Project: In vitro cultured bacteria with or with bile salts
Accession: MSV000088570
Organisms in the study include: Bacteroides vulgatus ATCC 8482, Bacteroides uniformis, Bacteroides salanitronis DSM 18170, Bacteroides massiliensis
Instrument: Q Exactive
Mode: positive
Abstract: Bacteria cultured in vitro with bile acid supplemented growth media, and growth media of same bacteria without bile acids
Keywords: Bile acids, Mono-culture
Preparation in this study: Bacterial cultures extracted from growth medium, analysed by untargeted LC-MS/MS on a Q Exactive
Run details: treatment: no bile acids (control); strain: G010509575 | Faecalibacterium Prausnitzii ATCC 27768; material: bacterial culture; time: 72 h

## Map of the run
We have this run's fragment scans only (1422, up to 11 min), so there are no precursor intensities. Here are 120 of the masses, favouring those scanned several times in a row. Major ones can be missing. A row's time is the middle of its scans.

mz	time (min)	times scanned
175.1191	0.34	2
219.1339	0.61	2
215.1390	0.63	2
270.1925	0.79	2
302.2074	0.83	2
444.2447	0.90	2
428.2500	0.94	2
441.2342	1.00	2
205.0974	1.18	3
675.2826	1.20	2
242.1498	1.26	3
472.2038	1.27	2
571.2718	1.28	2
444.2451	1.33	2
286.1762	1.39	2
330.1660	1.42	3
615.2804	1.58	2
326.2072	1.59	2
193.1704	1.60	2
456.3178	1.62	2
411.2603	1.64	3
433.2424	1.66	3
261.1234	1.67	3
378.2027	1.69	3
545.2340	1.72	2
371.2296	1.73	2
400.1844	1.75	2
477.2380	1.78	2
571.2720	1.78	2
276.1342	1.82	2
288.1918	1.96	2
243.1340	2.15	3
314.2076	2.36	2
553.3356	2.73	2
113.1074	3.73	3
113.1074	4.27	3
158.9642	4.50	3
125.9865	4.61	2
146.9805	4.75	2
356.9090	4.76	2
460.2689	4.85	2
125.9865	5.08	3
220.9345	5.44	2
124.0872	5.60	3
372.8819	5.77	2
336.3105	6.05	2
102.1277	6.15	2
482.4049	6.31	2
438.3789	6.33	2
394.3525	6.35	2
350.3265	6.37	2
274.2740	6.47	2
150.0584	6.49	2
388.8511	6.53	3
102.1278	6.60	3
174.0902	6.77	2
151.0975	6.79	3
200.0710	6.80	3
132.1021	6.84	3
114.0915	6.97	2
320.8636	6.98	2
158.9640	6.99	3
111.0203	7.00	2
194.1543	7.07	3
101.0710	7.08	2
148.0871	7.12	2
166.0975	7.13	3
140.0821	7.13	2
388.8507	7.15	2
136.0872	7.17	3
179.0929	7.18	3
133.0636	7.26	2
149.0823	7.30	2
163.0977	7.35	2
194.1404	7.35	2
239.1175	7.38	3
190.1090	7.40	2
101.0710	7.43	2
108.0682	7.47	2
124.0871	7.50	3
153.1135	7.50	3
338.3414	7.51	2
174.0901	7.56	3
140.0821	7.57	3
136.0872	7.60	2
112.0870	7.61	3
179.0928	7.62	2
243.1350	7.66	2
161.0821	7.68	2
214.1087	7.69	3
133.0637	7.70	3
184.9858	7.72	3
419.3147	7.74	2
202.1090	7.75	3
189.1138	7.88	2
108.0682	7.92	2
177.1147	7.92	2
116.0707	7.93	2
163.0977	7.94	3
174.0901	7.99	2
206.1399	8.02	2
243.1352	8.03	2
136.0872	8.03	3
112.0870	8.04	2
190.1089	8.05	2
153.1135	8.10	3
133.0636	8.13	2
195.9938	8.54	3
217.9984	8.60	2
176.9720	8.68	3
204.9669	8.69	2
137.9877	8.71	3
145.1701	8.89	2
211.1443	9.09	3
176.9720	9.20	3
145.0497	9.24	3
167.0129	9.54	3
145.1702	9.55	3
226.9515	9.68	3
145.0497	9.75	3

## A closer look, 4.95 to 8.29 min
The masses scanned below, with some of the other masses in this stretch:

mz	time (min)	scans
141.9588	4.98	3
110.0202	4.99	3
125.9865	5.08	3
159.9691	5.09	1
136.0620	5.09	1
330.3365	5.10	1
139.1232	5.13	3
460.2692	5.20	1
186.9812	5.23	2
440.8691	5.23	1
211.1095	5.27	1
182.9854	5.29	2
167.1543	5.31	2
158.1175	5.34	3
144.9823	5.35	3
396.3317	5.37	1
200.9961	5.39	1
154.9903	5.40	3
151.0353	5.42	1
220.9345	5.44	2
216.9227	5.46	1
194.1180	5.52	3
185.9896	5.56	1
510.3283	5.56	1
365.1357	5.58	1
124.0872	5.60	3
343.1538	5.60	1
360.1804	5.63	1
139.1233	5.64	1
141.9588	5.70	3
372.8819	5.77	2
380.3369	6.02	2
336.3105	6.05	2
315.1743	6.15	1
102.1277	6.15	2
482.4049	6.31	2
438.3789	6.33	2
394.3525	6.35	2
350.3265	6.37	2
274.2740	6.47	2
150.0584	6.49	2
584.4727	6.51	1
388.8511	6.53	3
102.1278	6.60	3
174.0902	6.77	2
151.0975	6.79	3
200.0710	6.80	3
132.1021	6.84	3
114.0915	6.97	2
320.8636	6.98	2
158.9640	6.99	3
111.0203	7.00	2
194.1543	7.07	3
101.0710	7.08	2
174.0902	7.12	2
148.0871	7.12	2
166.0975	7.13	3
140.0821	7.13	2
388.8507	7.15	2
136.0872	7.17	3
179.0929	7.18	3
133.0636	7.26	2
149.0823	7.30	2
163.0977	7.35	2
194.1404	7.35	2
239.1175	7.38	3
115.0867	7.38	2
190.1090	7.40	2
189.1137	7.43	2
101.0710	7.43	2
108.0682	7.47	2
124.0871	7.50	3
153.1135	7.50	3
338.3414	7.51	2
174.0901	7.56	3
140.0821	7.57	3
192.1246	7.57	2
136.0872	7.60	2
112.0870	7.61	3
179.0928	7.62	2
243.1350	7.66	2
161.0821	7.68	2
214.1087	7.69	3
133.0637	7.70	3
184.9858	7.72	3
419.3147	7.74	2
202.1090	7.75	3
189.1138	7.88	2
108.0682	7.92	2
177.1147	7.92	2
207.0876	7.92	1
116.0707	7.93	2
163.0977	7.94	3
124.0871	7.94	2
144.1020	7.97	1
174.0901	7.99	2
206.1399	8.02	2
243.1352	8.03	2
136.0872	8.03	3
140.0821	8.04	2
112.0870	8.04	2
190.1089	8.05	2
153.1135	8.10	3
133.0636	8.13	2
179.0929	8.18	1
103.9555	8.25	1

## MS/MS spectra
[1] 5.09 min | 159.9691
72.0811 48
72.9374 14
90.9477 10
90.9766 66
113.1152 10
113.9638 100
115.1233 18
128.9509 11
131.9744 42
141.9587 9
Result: Likely inorganic or metal-containing ion.

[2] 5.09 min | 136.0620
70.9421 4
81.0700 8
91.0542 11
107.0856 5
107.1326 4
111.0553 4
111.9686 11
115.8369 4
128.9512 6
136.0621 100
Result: Ion formula probably C5H6N5+. This scan alone may not settle the call.

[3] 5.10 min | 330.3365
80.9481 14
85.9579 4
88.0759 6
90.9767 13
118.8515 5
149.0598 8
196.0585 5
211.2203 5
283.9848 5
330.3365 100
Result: The ion is C20H44NO2+. This scan alone may not settle the call.

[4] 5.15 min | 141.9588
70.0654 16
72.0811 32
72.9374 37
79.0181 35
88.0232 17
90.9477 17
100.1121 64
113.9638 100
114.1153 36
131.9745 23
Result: Likely inorganic or metal-containing ion. This scan alone may not settle the call.

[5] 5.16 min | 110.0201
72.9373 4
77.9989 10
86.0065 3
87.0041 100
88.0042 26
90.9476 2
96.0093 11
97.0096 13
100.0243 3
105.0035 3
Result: Likely inorganic or metal-containing ion.

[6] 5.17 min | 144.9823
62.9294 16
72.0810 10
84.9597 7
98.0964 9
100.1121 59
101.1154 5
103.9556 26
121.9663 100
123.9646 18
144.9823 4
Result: Likely inorganic or metal-containing ion. This scan alone may not settle the call.

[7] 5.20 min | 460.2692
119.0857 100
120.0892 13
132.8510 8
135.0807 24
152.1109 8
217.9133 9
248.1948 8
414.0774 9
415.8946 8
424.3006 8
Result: Ion formula probably C26H38NO6+. This scan alone may not settle the call.

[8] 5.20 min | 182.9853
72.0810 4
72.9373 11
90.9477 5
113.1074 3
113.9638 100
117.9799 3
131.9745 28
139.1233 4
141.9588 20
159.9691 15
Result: Likely inorganic or metal-containing ion.

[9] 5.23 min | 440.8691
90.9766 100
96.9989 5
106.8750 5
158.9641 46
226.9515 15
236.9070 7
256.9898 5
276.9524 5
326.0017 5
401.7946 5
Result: Likely inorganic or metal-containing ion.

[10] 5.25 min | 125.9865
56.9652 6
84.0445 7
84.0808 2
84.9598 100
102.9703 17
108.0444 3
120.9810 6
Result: Probably not a sample metabolite as such: calcium adduct ion, CaC3H4NO2+.

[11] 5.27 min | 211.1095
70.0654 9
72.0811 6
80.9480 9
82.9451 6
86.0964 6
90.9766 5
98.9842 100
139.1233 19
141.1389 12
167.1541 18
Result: Tentatively Di-n-butyl phosphate, CCCCOP(=O)(O)OCCCC or a related isomer (C8H19O4P, [M+H]+).
Structure candidates for C8H19O4P [M+H]+, most likely first: 0.41 Di-n-butyl phosphate, CCCCOP(=O)(O)OCCCC | 0.08 2-Ethylhexyl dihydrogen phosphate, CCCCC(CC)COP(=O)(O)O | 0.06 Octyl dihydrogen phosphate, CCCCCCCCOP(=O)(O)O | 0.45 something else

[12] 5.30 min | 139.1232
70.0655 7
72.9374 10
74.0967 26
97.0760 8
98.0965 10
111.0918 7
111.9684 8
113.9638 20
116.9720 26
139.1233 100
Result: Losses from the precursor: C2H4 to 111.0918, C3H6 to 97.0760. Ion formula probably C8H15N2+. The call may need more than this one scan.

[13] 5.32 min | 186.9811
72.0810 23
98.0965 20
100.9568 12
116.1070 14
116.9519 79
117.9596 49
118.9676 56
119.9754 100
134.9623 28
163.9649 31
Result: Likely inorganic or metal-containing ion.

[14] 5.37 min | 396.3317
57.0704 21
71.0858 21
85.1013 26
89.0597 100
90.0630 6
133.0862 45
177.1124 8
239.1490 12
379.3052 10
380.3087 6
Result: Losses from the precursor: NH3 to 379.3052. Assigned product ions: 239.1490 C10H23O6+, 133.0862 C6H13O3+, 89.0597 C4H9O2+, 85.1013 C6H13+, 71.0858 C5H11+, 57.0704 C4H9+. Tentatively 2-[2-[2-[2-(2-decoxyethoxy)ethoxy]ethoxy]ethoxy]ethanol, CCCCCCCCCCOCCOCCOCCOCCOCCO or a related isomer (C20H42O6, [M+NH4]+). Class: Organooxygen compounds.

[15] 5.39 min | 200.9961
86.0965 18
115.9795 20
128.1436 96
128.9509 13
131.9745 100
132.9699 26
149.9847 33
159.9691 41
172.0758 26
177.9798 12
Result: Likely inorganic or metal-containing ion.

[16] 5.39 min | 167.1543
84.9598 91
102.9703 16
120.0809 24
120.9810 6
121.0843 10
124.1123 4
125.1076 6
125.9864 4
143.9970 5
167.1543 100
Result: Ion formula probably C10H19N2+. The call may need more than this one scan. Some main peaks are unassigned, so the spectrum may be mixed.

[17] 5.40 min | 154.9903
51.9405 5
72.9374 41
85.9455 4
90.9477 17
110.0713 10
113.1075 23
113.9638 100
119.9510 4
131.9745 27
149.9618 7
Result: Likely inorganic or metal-containing ion.

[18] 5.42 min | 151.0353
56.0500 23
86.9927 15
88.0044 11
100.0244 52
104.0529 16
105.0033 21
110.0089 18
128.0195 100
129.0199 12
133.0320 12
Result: Probably not a sample metabolite as such: magnesium adduct ion, MgC5H7N2O2+. This scan alone may not settle the call.

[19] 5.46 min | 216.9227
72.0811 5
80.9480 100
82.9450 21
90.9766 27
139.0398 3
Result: Probably not a sample metabolite as such: salt cluster ion, C2O2ClF3Na3+.

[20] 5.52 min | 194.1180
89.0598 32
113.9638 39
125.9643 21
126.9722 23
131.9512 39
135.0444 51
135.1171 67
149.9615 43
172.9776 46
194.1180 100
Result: Losses from the precursor: C3H9N to 135.0444. The ion is C11H16NO2+. This scan alone may not settle the call. Some main peaks are unassigned, so the spectrum may be mixed.

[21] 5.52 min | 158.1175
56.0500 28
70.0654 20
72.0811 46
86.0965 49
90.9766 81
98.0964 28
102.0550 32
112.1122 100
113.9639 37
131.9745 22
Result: Losses from the precursor: CH2O2 to 112.1122, C4H8 to 102.0550, C2H4O2 to 98.0964. Assigned product ions: 112.1122 C7H14N+, 102.0550 C4H8NO2+, 86.0965 C5H12N+, 72.0811 C4H10N+. Ion C8H16NO2+, likely [M+H]+ of C8H15NO2; structure open.

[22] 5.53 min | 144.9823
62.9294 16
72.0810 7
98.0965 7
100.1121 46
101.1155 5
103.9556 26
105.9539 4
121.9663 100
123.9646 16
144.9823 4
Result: Likely inorganic or metal-containing ion.

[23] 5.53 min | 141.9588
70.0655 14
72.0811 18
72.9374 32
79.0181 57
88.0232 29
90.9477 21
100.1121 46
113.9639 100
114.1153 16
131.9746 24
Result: Likely inorganic or metal-containing ion. This scan alone may not settle the call.

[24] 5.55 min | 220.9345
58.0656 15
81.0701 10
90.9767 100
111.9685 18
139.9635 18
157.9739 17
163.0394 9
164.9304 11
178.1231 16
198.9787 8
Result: Likely inorganic or metal-containing ion.

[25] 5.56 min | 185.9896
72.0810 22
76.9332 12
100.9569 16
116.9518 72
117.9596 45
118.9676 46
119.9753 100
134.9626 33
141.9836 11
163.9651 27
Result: Likely inorganic or metal-containing ion.

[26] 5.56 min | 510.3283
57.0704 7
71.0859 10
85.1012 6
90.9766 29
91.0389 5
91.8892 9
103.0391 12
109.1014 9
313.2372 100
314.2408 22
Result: Fragments with one fitting formula: 109.1014 C8H13+, 103.0391 C4H7O3+, 85.1012 C6H13+, 71.0859 C5H11+, 57.0704 C4H9+.

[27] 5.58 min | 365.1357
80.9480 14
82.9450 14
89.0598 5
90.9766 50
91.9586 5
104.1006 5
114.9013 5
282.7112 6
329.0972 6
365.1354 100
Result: The ion is C20H22NaO5+. This ion alone may not settle the call.

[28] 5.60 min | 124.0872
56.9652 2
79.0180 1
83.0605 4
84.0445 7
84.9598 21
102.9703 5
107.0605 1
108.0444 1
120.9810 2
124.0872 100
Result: Ion formula probably C6H10N3+. The call may need more than this one scan.

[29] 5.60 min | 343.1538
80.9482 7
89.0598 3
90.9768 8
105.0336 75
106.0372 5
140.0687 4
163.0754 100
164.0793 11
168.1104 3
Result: Assigned ions: 163.0754 C10H11O2+, 105.0336 C7H5O+. Tentatively Di(propylene glycol) dibenzoate, CC(COCC(C)OC(=O)c1ccccc1)OC(=O)c1ccccc1 (C20H22O5, [M+H]+). Class: Benzene and substituted derivatives.
Structure candidates for C20H22O5 [M+H]+, most likely first: 0.60 Di(propylene glycol) dibenzoate, CC(COCC(C)OC(=O)c1ccccc1)OC(=O)c1ccccc1 | 0.11 2-(2-benzoyloxypropoxy)propyl benzoate, CC(COC(=O)c1ccccc1)OCC(C)OC(=O)c1ccccc1 | 0.10 3-(3-benzoyloxypropoxy)propyl benzoate, O=C(OCCCOCCCOC(=O)c1ccccc1)c1ccccc1 | 0.09 2-(1-benzoyloxypropan-2-yloxy)propyl benzoate, CC(COC(=O)c1ccccc1)OC(C)COC(=O)c1ccccc1 | 0.10 something else

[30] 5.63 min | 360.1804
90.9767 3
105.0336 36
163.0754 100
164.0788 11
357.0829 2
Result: Comes out with scan 29, and the two masses fit one molecule, C20H22O5, as [M+H]+ there and [M+NH4]+ here. Fragments: 163.0754 C10H11O2+, 105.0336 C7H5O+. Tentatively Di(propylene glycol) dibenzoate, CC(COCC(C)OC(=O)c1ccccc1)OC(=O)c1ccccc1 (C20H22O5, [M+NH4]+).
Structure candidates for C20H22O5 [M+NH4]+, most likely first: 0.63 Di(propylene glycol) dibenzoate, CC(COCC(C)OC(=O)c1ccccc1)OC(=O)c1ccccc1 | 0.14 2-(2-benzoyloxypropoxy)propyl benzoate, CC(COC(=O)c1ccccc1)OCC(C)OC(=O)c1ccccc1 | 0.06 2-(1-benzoyloxypropan-2-yloxy)propyl benzoate, CC(COC(=O)c1ccccc1)OC(C)COC(=O)c1ccccc1 | 0.04 3-(3-benzoyloxypropoxy)propyl benzoate, O=C(OCCCOCCCOC(=O)c1ccccc1)c1ccccc1 | 0.13 something else

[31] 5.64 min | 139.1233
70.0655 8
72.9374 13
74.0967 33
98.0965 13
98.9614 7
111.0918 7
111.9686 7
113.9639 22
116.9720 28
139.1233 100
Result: Losses from the precursor: C2H4 to 111.0918. Ion formula probably C8H15N2+. The call may need more than this one scan.

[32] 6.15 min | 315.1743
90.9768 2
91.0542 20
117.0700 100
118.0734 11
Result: Candidate ion formulas, none certain: C23H23O+ 0.80; C15H27N2O3S+ 0.10. Assuming C23H23O+: assigned ions: 117.0700 C9H9+, 91.0542 C7H7+.

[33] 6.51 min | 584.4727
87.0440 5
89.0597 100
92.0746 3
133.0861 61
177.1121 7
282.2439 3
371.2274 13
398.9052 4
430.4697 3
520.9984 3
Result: Assigned product ions: 133.0861 C6H13O3+, 89.0597 C4H9O2+. Tentatively CCCCCCCCCCCCCCOCCOCCOCCOCCOCCOCCOCCOCCO or a related isomer (C30H62O9, [M+NH4]+).

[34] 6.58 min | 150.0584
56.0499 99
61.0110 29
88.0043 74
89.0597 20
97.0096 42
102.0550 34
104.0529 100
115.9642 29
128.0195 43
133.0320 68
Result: Losses from the precursor: NH3 to 133.0320, CH2O2 to 104.0529, CH4S to 102.0550. Fragments: 133.0320 C5H9O2S+, 104.0529 C4H10NS+, 102.0550 C4H8NO2+, 56.0499 C3H6N+. [M+H]+ of C5H11NO2S, probably Methionine, CSCCC(N)C(=O)O.
Structure candidates for C5H11NO2S [M+H]+, most likely first: 0.84 Methionine, CSCCC(N)C(=O)O | 0.16 something else

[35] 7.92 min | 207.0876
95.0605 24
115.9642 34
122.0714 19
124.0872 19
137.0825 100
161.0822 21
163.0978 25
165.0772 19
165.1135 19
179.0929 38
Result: Losses from the precursor: CO to 179.0929, C2H2O to 165.0772, CO2 to 163.0978, CH2O2 to 161.0822. Assigned ions: 179.0929 C8H11N4O+, 163.0978 C8H11N4+, 137.0825 C6H9N4+, 95.0605 C5H7N2+. Ion formula probably C9H11N4O2+.

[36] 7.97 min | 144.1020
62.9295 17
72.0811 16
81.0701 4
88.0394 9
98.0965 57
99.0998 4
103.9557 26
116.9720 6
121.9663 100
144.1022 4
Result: Losses from the precursor: CH2O2 to 98.0965. Assigned product ions: 98.0965 C6H12N+, 88.0394 C3H6NO2+, 81.0701 C6H9+, 72.0811 C4H10N+. Ion formula probably C7H14NO2+. Some main peaks are unassigned, so the spectrum may be mixed.

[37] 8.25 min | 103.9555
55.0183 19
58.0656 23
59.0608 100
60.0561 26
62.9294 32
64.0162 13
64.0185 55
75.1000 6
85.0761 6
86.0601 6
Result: No confident match or formula.

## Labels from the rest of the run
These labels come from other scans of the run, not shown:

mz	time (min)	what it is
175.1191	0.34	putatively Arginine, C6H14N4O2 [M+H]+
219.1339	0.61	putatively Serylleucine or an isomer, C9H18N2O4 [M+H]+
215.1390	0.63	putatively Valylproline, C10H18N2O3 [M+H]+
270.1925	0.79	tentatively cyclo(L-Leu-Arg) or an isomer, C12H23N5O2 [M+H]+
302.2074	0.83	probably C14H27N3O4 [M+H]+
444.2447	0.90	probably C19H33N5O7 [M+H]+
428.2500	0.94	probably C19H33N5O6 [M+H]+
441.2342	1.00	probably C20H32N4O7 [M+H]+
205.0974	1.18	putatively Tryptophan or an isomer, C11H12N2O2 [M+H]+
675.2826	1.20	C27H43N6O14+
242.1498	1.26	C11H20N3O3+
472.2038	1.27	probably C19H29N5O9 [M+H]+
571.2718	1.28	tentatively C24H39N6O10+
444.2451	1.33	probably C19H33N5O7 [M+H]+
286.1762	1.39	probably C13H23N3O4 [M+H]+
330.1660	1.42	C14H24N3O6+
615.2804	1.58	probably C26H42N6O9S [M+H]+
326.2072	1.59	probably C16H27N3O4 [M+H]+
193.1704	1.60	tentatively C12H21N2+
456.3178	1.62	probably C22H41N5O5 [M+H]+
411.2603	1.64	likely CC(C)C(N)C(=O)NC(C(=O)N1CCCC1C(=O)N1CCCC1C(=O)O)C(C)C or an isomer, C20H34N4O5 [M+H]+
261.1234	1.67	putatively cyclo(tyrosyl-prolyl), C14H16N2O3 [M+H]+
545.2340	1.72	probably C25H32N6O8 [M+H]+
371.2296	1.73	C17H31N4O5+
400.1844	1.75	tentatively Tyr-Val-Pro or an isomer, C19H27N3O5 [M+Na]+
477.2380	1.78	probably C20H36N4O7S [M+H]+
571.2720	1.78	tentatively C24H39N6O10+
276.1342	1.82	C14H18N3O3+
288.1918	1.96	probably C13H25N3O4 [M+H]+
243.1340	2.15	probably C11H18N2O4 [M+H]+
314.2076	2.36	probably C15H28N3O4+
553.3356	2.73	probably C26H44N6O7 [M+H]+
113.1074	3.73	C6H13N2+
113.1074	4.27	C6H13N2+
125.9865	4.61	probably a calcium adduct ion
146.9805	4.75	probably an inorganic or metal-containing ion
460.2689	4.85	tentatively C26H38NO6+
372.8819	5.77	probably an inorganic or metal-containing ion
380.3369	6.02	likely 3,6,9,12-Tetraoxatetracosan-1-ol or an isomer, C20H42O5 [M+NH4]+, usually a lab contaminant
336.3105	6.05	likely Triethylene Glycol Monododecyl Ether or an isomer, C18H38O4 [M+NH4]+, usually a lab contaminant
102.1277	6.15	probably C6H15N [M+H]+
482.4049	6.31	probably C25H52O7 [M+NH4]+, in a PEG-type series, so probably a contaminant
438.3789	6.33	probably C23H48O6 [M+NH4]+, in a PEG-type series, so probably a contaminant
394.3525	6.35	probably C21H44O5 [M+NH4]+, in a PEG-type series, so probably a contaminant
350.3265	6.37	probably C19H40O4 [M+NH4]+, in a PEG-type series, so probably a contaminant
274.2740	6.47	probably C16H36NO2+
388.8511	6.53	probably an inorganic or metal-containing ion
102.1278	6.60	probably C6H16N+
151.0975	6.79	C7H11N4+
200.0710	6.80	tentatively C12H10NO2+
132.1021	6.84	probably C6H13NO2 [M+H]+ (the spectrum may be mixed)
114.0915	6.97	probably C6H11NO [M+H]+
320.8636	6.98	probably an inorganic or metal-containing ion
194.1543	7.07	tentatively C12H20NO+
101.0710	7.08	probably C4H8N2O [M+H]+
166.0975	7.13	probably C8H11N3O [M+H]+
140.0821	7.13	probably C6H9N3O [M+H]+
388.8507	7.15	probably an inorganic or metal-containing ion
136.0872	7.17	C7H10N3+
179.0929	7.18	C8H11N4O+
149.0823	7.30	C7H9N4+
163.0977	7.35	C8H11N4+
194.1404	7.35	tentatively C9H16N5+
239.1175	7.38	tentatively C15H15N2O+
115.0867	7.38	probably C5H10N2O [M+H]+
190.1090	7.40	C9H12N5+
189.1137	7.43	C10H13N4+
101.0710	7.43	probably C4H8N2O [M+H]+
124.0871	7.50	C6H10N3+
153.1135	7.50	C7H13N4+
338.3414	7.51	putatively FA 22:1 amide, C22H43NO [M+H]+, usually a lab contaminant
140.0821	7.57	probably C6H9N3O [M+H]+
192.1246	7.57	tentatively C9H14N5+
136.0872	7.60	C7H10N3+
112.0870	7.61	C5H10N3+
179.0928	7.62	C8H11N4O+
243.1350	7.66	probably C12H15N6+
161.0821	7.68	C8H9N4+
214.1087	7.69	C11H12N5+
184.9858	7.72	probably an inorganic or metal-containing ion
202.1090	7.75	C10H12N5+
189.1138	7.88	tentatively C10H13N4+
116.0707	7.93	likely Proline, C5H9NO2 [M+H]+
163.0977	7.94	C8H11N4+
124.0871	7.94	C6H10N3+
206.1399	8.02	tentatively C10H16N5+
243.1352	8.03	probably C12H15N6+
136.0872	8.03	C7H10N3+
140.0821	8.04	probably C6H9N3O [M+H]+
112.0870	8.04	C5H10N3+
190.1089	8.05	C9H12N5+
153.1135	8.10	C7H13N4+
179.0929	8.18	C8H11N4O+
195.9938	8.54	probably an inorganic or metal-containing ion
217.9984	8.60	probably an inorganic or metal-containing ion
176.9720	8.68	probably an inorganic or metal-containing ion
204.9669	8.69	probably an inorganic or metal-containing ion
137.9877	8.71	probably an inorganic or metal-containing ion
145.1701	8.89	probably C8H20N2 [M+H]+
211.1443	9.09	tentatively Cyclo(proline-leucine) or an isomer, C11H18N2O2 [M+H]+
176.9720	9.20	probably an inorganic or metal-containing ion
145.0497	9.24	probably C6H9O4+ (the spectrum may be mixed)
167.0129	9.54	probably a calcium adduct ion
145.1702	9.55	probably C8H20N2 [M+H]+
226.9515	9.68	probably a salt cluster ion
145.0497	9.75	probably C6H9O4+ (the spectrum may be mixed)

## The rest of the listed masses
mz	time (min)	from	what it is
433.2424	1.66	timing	probably [M+Na]+ of the molecule that gives 411.2603 (C20H34N4O5)
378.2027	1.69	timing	probably [M+H]+ of the molecule that gives 400.1844 (tentatively Tyr-Val-Pro or an isomer)
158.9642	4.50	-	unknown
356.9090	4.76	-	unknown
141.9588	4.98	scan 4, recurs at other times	probably an inorganic or metal-containing ion (perhaps background, or a peak's tail)
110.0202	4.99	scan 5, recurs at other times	probably an inorganic or metal-containing ion (perhaps background, or a peak's tail)
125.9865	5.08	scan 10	probably a calcium adduct ion
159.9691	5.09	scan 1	probably an inorganic or metal-containing ion
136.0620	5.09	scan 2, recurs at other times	tentatively C5H6N5+ (perhaps background, or a peak's tail)
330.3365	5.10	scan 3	probably C20H44NO2+
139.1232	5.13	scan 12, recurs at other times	tentatively C8H15N2+ (perhaps background, or a peak's tail)
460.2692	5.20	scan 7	tentatively C26H38NO6+
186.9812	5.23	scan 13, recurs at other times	probably an inorganic or metal-containing ion (perhaps background, or a peak's tail)
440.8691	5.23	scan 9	probably an inorganic or metal-containing ion
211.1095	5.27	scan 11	tentatively Di-n-butyl phosphate or an isomer, C8H19O4P [M+H]+, usually a lab contaminant
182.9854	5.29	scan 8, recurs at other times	probably an inorganic or metal-containing ion (perhaps background, or a peak's tail)
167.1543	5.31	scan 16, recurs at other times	tentatively C10H19N2+ (the spectrum may be mixed) (perhaps background, or a peak's tail)
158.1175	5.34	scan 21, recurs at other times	probably C8H15NO2 [M+H]+ (perhaps background, or a peak's tail)
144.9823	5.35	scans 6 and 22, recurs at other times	probably an inorganic or metal-containing ion (perhaps background, or a peak's tail)
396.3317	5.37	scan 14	tentatively 2-[2-[2-[2-(2-decoxyethoxy)ethoxy]ethoxy]ethoxy]ethanol or an isomer, C20H42O6 [M+NH4]+, usually a lab contaminant
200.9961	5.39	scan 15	probably an inorganic or metal-containing ion
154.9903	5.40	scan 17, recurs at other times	probably an inorganic or metal-containing ion (perhaps background, or a peak's tail)
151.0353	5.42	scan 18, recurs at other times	probably a magnesium adduct ion (perhaps background, or a peak's tail)
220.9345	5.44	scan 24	probably an inorganic or metal-containing ion
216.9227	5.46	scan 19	probably a salt cluster ion
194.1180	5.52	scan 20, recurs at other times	probably C11H16NO2+ (the spectrum may be mixed) (perhaps background, or a peak's tail)
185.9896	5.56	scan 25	probably an inorganic or metal-containing ion
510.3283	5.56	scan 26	unknown
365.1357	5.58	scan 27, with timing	probably [M+Na]+ of the molecule that gives 343.1538 (tentatively Di(propylene glycol) dibenzoate), usually a lab contaminant
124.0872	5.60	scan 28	tentatively C6H10N3+
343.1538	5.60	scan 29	tentatively Di(propylene glycol) dibenzoate, C20H22O5 [M+H]+, usually a lab contaminant
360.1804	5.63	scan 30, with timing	probably [M+NH4]+ of the molecule that gives 343.1538 (tentatively Di(propylene glycol) dibenzoate), usually a lab contaminant
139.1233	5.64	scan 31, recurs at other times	tentatively C8H15N2+ (perhaps background, or a peak's tail)
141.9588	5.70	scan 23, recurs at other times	probably an inorganic or metal-containing ion (perhaps background, or a peak's tail)
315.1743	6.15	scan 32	unknown
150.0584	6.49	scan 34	likely Methionine, C5H11NO2S [M+H]+
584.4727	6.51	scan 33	tentatively CCCCCCCCCCCCCCOCCOCCOCCOCCOCCOCCOCCOCCO or an isomer, C30H62O9 [M+NH4]+, usually a lab contaminant
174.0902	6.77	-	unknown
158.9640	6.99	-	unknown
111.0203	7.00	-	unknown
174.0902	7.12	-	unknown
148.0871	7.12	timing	probably [M+H-H2O]+ of the molecule that gives 166.0975 (C8H11N3O)
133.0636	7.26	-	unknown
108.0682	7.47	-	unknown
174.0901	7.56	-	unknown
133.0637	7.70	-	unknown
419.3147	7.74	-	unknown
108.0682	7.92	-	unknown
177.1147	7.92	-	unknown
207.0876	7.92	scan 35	tentatively C9H11N4O2+
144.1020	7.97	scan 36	tentatively C7H14NO2+ (the spectrum may be mixed)
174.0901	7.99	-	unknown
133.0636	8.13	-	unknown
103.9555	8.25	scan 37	unknown

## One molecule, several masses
- At 1.64 min, 2 masses probably come from one molecule, likely CC(C)C(N)C(=O)NC(C(=O)N1CCCC1C(=O)N1CCCC1C(=O)O)C(C)C or an isomer (C20H34N4O5): 411.2603 [M+H]+ and 433.2424 [M+Na]+.
- At 1.75 min, 2 masses probably come from one molecule, tentatively Tyr-Val-Pro or an isomer (C19H27N3O5): 400.1844 [M+Na]+ and 378.2027 [M+H]+.
- At 5.60 min, 3 masses probably come from one molecule, tentatively Di(propylene glycol) dibenzoate (C20H22O5), usually a lab contaminant: 343.1538 [M+H]+, 365.1357 [M+Na]+ and 360.1804 [M+NH4]+.
- At 7.13 min, 2 masses probably come from one molecule, C8H11N3O: 166.0975 [M+H]+ and 148.0871 [M+H-H2O]+.